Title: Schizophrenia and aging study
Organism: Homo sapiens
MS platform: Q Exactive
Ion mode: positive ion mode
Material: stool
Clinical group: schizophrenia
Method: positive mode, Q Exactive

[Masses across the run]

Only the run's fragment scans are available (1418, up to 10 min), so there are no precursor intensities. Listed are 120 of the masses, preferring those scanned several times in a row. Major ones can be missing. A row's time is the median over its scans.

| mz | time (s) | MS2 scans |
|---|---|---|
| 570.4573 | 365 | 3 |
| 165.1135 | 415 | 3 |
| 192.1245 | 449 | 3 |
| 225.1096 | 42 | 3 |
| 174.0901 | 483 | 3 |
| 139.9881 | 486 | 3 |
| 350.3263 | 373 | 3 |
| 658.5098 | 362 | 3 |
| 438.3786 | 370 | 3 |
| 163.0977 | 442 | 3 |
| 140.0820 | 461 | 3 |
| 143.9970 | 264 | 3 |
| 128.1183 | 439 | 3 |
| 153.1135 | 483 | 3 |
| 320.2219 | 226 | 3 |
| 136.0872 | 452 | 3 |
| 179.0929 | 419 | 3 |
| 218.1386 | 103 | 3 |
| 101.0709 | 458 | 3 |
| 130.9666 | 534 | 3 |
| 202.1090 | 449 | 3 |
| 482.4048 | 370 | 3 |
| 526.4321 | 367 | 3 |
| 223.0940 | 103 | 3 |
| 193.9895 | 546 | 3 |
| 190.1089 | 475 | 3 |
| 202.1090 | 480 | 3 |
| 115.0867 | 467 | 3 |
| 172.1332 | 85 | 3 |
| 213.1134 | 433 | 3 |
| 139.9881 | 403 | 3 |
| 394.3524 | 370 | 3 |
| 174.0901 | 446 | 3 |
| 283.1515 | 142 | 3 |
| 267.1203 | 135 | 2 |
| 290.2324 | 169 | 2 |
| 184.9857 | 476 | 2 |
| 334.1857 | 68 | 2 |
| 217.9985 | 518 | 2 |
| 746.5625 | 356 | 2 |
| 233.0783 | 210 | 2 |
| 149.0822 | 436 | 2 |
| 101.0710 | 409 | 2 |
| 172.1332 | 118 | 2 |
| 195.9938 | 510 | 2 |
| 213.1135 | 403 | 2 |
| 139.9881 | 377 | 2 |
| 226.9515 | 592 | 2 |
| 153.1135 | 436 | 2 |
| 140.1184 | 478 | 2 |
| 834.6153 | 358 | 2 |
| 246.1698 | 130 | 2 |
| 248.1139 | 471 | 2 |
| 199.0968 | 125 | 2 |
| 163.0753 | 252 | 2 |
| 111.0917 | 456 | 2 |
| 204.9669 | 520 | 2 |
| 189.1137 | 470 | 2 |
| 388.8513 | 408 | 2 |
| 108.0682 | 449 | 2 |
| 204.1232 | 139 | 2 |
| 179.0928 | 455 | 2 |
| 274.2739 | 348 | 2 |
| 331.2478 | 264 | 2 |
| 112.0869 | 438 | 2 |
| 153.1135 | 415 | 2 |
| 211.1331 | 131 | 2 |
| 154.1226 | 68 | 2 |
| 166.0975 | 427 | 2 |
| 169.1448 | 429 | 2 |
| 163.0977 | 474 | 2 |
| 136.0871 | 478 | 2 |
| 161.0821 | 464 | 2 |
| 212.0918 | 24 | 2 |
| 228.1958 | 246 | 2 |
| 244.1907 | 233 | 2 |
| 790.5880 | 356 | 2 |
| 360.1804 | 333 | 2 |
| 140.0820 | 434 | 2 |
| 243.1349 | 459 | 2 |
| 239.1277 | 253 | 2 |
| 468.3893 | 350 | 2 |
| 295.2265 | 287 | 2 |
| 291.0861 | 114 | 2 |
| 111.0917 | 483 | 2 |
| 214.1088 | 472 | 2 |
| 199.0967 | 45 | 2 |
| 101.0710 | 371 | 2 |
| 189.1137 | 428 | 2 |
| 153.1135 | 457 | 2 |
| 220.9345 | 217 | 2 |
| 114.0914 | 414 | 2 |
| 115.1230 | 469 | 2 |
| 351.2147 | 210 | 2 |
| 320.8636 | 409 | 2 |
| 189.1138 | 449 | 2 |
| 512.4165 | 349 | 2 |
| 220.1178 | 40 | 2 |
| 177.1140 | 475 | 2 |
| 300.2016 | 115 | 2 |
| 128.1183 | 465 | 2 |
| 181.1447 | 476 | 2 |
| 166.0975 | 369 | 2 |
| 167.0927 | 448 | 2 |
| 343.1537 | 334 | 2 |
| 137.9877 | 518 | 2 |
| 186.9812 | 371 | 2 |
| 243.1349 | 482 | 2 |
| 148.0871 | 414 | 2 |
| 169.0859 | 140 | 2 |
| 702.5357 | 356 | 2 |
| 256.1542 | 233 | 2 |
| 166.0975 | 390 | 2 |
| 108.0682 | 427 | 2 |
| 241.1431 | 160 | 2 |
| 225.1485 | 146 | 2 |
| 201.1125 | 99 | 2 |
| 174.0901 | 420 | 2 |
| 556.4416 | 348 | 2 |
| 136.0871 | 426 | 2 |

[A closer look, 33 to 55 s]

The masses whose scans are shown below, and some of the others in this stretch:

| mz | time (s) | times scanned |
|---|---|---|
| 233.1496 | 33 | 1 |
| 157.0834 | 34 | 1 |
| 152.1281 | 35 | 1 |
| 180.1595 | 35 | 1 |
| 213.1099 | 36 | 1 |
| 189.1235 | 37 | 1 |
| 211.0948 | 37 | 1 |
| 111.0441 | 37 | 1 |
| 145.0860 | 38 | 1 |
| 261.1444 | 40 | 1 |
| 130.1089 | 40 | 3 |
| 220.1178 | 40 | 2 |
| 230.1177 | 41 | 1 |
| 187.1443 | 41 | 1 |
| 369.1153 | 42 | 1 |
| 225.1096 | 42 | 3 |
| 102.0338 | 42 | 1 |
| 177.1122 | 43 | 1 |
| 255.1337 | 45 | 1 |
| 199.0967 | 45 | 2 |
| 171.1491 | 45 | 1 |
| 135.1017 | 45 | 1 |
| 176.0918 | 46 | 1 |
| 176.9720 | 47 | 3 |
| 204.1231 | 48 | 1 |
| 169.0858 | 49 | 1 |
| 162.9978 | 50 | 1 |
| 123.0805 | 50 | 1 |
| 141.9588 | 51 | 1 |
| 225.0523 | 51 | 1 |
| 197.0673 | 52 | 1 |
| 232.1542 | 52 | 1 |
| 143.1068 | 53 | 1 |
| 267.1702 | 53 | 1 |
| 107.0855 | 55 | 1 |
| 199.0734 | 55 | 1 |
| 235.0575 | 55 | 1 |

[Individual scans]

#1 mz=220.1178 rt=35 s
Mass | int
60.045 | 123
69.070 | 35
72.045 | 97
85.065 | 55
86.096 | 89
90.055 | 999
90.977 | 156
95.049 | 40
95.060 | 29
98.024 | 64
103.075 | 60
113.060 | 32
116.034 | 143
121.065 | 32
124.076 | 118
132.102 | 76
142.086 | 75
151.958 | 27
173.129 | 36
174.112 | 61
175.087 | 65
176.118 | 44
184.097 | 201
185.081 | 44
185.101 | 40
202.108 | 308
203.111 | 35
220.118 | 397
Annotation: Tentative: pantothenic acid (C9H17NO5, [M+H]+), CC(C)(CO)C(O)C(=O)NCCC(=O)O, or a close isomer. Belongs to Organic oxygen compounds > Organooxygen compounds.

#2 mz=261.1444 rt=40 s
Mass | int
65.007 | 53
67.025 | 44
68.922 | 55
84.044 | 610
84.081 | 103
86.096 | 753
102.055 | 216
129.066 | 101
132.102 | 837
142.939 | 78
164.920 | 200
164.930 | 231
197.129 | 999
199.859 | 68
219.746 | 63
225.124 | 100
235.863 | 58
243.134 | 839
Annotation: Ion C11H21N2O5+, likely [M+H]+ of C11H20N2O5; structure open. Likely class: Carboxylic acids and derivatives.
Chance of each structure for C11H20N2O5 [M+H]+: Glu-Leu, CC(C)CC(NC(=O)C(N)CCC(=O)O)C(=O)O, p=50%; glutamylisoleucine, CCC(C)C(NC(=O)C(N)CCC(=O)O)C(=O)O, p=4%; not listed, p=46%

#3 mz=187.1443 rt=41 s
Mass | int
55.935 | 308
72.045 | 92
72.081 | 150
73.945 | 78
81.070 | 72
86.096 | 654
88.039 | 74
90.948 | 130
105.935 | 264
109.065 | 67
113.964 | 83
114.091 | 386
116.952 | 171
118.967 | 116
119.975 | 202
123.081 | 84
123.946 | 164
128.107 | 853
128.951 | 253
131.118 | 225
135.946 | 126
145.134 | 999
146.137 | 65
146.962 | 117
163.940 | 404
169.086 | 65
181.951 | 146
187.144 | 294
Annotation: C9H18N2O2, seen as [M+H]+; assigned to N-(5-acetamidopentyl)acetamide, CC(=O)NCCCCCNC(C)=O. Likely class: Carboxylic acids and derivatives.
Chance of each structure for C9H18N2O2 [M+H]+: N-(5-acetamidopentyl)acetamide, CC(=O)NCCCCCNC(C)=O, p=92%; not listed, p=8%

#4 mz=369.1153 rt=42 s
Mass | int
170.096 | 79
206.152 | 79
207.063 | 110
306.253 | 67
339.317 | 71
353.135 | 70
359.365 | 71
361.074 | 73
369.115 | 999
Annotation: Precursor loses C6H10O5 to 207.063. Best ion formula, uncertain: C15H22NaO9+.

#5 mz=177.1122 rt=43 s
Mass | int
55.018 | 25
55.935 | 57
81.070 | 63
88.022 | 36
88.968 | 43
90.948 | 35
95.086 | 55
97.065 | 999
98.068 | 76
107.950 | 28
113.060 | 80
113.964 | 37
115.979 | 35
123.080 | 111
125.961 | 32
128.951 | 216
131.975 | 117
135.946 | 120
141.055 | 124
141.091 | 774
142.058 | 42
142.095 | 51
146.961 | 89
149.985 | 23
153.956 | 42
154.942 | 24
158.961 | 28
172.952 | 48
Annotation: Ion C8H17O4+, likely [M+H]+ of C8H16O4; structure open.

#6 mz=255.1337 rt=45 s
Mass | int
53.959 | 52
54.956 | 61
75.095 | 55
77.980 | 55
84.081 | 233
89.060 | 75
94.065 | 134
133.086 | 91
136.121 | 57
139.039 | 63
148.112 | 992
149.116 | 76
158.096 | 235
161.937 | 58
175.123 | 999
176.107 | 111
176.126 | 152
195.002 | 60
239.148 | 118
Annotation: [M+H]+ of C12H18N2O4; best candidate, uncertain: pyrraline, NC(CCCCn1c(C=O)ccc1CO)C(=O)O. Likely class: Carboxylic acids and derivatives.
Chance of each structure for C12H18N2O4 [M+H]+: pyrraline, NC(CCCCn1c(C=O)ccc1CO)C(=O)O, p=54%; not listed, p=46%

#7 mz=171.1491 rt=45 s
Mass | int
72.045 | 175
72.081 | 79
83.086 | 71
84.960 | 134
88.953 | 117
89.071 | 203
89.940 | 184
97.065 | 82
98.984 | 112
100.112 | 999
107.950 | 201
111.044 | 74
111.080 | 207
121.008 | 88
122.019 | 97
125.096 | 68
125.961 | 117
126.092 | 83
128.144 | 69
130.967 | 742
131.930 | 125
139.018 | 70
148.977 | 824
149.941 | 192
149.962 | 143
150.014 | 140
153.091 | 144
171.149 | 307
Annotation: Best ion formula, uncertain: C9H19N2O+. Some main peaks are unassigned, so the spectrum may be mixed.

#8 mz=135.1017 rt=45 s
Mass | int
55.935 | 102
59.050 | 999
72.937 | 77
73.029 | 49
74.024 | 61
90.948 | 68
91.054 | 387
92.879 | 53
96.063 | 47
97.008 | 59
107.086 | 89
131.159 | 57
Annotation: Ion C6H15O3+, likely [M+H]+ of C6H14O3; structure open. Likely class: Organooxygen compounds.
Chance of each structure for C6H14O3 [M+H]+: Diglyme, COCCOCCOC, p=44%; poly(propylene glycol) macromolecule, CC(O)COC(C)CO, p=4%; not listed, p=52%

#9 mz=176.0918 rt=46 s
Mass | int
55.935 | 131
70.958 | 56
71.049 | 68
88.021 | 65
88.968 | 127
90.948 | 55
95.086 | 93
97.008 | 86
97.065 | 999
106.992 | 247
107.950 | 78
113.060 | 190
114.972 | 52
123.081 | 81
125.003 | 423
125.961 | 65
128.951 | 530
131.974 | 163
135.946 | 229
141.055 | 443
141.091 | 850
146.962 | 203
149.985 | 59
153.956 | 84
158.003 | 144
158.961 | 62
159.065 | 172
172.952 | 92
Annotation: Precursor loses NH3 to 159.065, H2O + NH3 to 141.055. Composition C7H14NO4+; not identified further. Some main peaks are unassigned, so the spectrum may be mixed.

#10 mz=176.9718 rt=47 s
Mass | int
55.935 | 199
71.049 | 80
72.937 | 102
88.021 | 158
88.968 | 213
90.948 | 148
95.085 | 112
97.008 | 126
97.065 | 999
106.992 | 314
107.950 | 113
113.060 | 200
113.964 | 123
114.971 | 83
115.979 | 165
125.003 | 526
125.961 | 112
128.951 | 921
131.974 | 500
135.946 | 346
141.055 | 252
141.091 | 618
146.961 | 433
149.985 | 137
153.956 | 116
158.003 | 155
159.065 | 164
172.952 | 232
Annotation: Likely inorganic or metal-containing ion.

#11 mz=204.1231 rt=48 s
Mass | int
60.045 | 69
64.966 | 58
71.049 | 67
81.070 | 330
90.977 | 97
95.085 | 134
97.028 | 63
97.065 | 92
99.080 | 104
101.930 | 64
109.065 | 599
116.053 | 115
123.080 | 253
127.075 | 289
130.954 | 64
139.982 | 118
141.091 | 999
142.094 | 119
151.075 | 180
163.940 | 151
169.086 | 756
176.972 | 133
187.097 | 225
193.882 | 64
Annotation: Composition C9H18NO4+; not identified further.

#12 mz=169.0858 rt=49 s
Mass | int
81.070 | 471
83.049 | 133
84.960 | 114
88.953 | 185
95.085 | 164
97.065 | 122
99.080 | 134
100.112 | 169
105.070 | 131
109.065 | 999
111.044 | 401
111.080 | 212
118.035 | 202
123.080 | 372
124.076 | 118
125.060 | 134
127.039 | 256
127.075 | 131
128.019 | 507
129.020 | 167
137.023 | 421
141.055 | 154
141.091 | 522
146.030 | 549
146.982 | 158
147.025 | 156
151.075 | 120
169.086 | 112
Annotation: Precursor loses CO to 141.091, C3H6 to 127.039, CH2O2 to 123.080, C2H4O2 to 109.065. Ion C9H13O3+, likely [M+H]+ of C9H12O3; structure open.
Chance of each structure for C9H12O3 [M+H]+: 3,5-dimethyl-5-(2-oxopropyl)furan-2-one, CC(=O)CC1(C)C=C(C)C(=O)O1, p=12%; 3-methyl-2-(3-oxobutyl)-2H-furan-5-one, CC(=O)CCC1OC(=O)C=C1C, p=8%; CC(=O)CCC1=C(C)COC1=O (in silico), p=7%; CC(=O)CC1OC(=O)C(C)=C1C (in silico), p=3%; not listed, p=70%

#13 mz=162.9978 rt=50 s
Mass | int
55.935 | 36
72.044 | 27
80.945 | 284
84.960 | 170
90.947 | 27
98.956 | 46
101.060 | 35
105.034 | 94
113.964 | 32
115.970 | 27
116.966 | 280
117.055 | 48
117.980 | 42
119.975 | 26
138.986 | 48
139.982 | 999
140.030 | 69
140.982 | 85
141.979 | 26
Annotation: Likely inorganic or metal-containing ion.

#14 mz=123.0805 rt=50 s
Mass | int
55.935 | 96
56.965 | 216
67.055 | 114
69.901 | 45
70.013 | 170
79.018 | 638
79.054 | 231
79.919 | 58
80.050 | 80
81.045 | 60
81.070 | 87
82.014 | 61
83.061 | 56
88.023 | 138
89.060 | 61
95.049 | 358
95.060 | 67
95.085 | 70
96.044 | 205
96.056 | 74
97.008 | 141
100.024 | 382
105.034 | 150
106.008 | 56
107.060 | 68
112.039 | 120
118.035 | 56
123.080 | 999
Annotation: Precursor loses CO to 95.085, C2H4 to 95.049, C2H2O to 81.070. Ion C8H11O+, likely [M+H]+ of C8H10O; structure open.

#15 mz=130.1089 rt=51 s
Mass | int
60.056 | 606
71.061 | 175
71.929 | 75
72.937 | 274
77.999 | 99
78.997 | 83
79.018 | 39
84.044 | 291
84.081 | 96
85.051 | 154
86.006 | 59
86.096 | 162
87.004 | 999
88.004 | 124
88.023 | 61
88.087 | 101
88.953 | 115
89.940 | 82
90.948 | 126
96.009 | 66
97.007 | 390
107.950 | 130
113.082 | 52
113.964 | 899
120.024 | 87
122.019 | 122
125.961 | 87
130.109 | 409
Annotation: Precursor loses C2H7N to 85.051. Ion C4H12N5+, likely [M+H]+ of C4H11N5; structure open. Some main peaks are unassigned, so the spectrum may be mixed.

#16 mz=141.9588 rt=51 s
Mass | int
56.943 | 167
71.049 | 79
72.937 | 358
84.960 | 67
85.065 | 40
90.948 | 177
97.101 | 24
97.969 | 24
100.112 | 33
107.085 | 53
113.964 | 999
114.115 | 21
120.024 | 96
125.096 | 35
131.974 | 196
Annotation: Likely inorganic or metal-containing ion.

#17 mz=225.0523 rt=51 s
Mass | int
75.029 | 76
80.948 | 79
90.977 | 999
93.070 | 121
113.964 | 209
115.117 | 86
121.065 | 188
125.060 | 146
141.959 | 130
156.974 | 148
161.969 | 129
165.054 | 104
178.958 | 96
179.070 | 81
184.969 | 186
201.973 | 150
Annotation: Best ion formula, uncertain: C12H10NaO3+. Another ion of the same compound would help confirm this.

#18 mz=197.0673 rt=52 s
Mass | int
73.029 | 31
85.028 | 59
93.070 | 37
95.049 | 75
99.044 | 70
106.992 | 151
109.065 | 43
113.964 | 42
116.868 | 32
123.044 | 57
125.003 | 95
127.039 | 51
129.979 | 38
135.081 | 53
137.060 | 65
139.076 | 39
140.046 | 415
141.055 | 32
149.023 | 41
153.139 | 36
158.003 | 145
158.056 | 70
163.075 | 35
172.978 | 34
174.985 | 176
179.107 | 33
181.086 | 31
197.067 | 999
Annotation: Composition C7H9N4O3+; not identified further. A better scan would help confirm this.

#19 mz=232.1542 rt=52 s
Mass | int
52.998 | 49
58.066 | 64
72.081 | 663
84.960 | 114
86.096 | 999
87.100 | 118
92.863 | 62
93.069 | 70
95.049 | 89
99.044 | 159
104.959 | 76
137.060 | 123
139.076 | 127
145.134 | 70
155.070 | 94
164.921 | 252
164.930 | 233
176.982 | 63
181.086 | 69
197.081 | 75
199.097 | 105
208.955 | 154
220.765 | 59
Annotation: Composition C11H22NO4+; not identified further.

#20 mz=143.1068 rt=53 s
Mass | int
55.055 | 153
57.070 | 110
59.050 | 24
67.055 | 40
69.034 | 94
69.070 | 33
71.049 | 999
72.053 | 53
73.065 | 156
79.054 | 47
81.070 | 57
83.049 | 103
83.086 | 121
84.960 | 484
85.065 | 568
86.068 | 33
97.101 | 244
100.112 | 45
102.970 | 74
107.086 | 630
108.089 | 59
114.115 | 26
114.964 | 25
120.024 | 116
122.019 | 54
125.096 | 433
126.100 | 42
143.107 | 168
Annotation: Ion C8H15O2+, likely [M+H]+ of C8H14O2; structure open.

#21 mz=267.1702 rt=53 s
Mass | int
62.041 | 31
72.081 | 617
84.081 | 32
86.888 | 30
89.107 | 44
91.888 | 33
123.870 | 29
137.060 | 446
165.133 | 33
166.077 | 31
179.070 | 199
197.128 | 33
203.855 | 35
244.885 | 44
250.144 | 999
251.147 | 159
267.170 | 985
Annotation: Precursor loses NH3 to 250.144. Likely COc1cc(CCC(=O)NCCCCN)ccc1O (C14H22N2O3, [M+H]+). Likely class: Phenols.
Chance of each structure for C14H22N2O3 [M+H]+: COc1cc(CCC(=O)NCCCCN)ccc1O, p=75%; not listed, p=25%

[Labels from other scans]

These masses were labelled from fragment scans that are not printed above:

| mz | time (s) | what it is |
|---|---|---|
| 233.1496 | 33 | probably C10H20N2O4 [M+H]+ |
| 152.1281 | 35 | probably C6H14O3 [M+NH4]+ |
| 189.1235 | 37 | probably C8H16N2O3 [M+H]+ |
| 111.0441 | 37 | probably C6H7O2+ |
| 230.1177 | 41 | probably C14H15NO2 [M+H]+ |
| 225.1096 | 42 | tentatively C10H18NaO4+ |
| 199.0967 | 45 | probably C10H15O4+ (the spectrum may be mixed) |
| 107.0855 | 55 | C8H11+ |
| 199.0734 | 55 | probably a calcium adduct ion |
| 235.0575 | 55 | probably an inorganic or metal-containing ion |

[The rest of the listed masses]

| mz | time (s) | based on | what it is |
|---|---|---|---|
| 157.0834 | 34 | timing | probably [M+Na]+ of the molecule that gives 152.1281 (C6H14O3) |
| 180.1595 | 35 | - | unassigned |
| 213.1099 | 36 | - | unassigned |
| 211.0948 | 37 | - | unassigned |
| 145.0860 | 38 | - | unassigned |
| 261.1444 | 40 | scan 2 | probably C11H20N2O5 [M+H]+ |
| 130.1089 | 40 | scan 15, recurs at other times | probably C4H11N5 [M+H]+ (the spectrum may be mixed) (perhaps background, or a peak's tail) |
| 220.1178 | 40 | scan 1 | tentatively pantothenic acid or an isomer, C9H17NO5 [M+H]+ |
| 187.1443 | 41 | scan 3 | N-(5-acetamidopentyl)acetamide, C9H18N2O2 [M+H]+ |
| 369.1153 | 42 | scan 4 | tentatively C15H22NaO9+ |
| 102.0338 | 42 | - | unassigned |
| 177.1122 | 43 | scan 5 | probably C8H16O4 [M+H]+ |
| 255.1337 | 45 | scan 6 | tentatively pyrraline, C12H18N2O4 [M+H]+ |
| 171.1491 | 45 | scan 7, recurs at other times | tentatively C9H19N2O+ (the spectrum may be mixed) (perhaps background, or a peak's tail) |
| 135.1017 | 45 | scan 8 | probably C6H14O3 [M+H]+ |
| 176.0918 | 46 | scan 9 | probably C7H14NO4+ (the spectrum may be mixed) |
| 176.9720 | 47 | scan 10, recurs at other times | probably an inorganic or metal-containing ion (perhaps background, or a peak's tail) |
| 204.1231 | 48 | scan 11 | C9H18NO4+ |
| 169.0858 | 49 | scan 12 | probably C9H12O3 [M+H]+ |
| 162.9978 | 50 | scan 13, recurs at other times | probably an inorganic or metal-containing ion (perhaps background, or a peak's tail) |
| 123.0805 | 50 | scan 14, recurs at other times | probably C8H10O [M+H]+ (perhaps background, or a peak's tail) |
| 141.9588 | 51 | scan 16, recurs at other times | probably an inorganic or metal-containing ion (perhaps background, or a peak's tail) |
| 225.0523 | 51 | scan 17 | tentatively C12H10NaO3+ |
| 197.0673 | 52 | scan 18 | probably C7H9N4O3+ |
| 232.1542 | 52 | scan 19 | C11H22NO4+ |
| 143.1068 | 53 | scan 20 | probably C8H14O2 [M+H]+ |
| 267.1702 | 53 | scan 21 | likely COc1cc(CCC(=O)NCCCCN)ccc1O, C14H22N2O3 [M+H]+ |

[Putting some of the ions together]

- At 35 s, 2 masses probably come from one molecule, C6H14O3: 152.1281 [M+NH4]+ and 157.0834 [M+Na]+.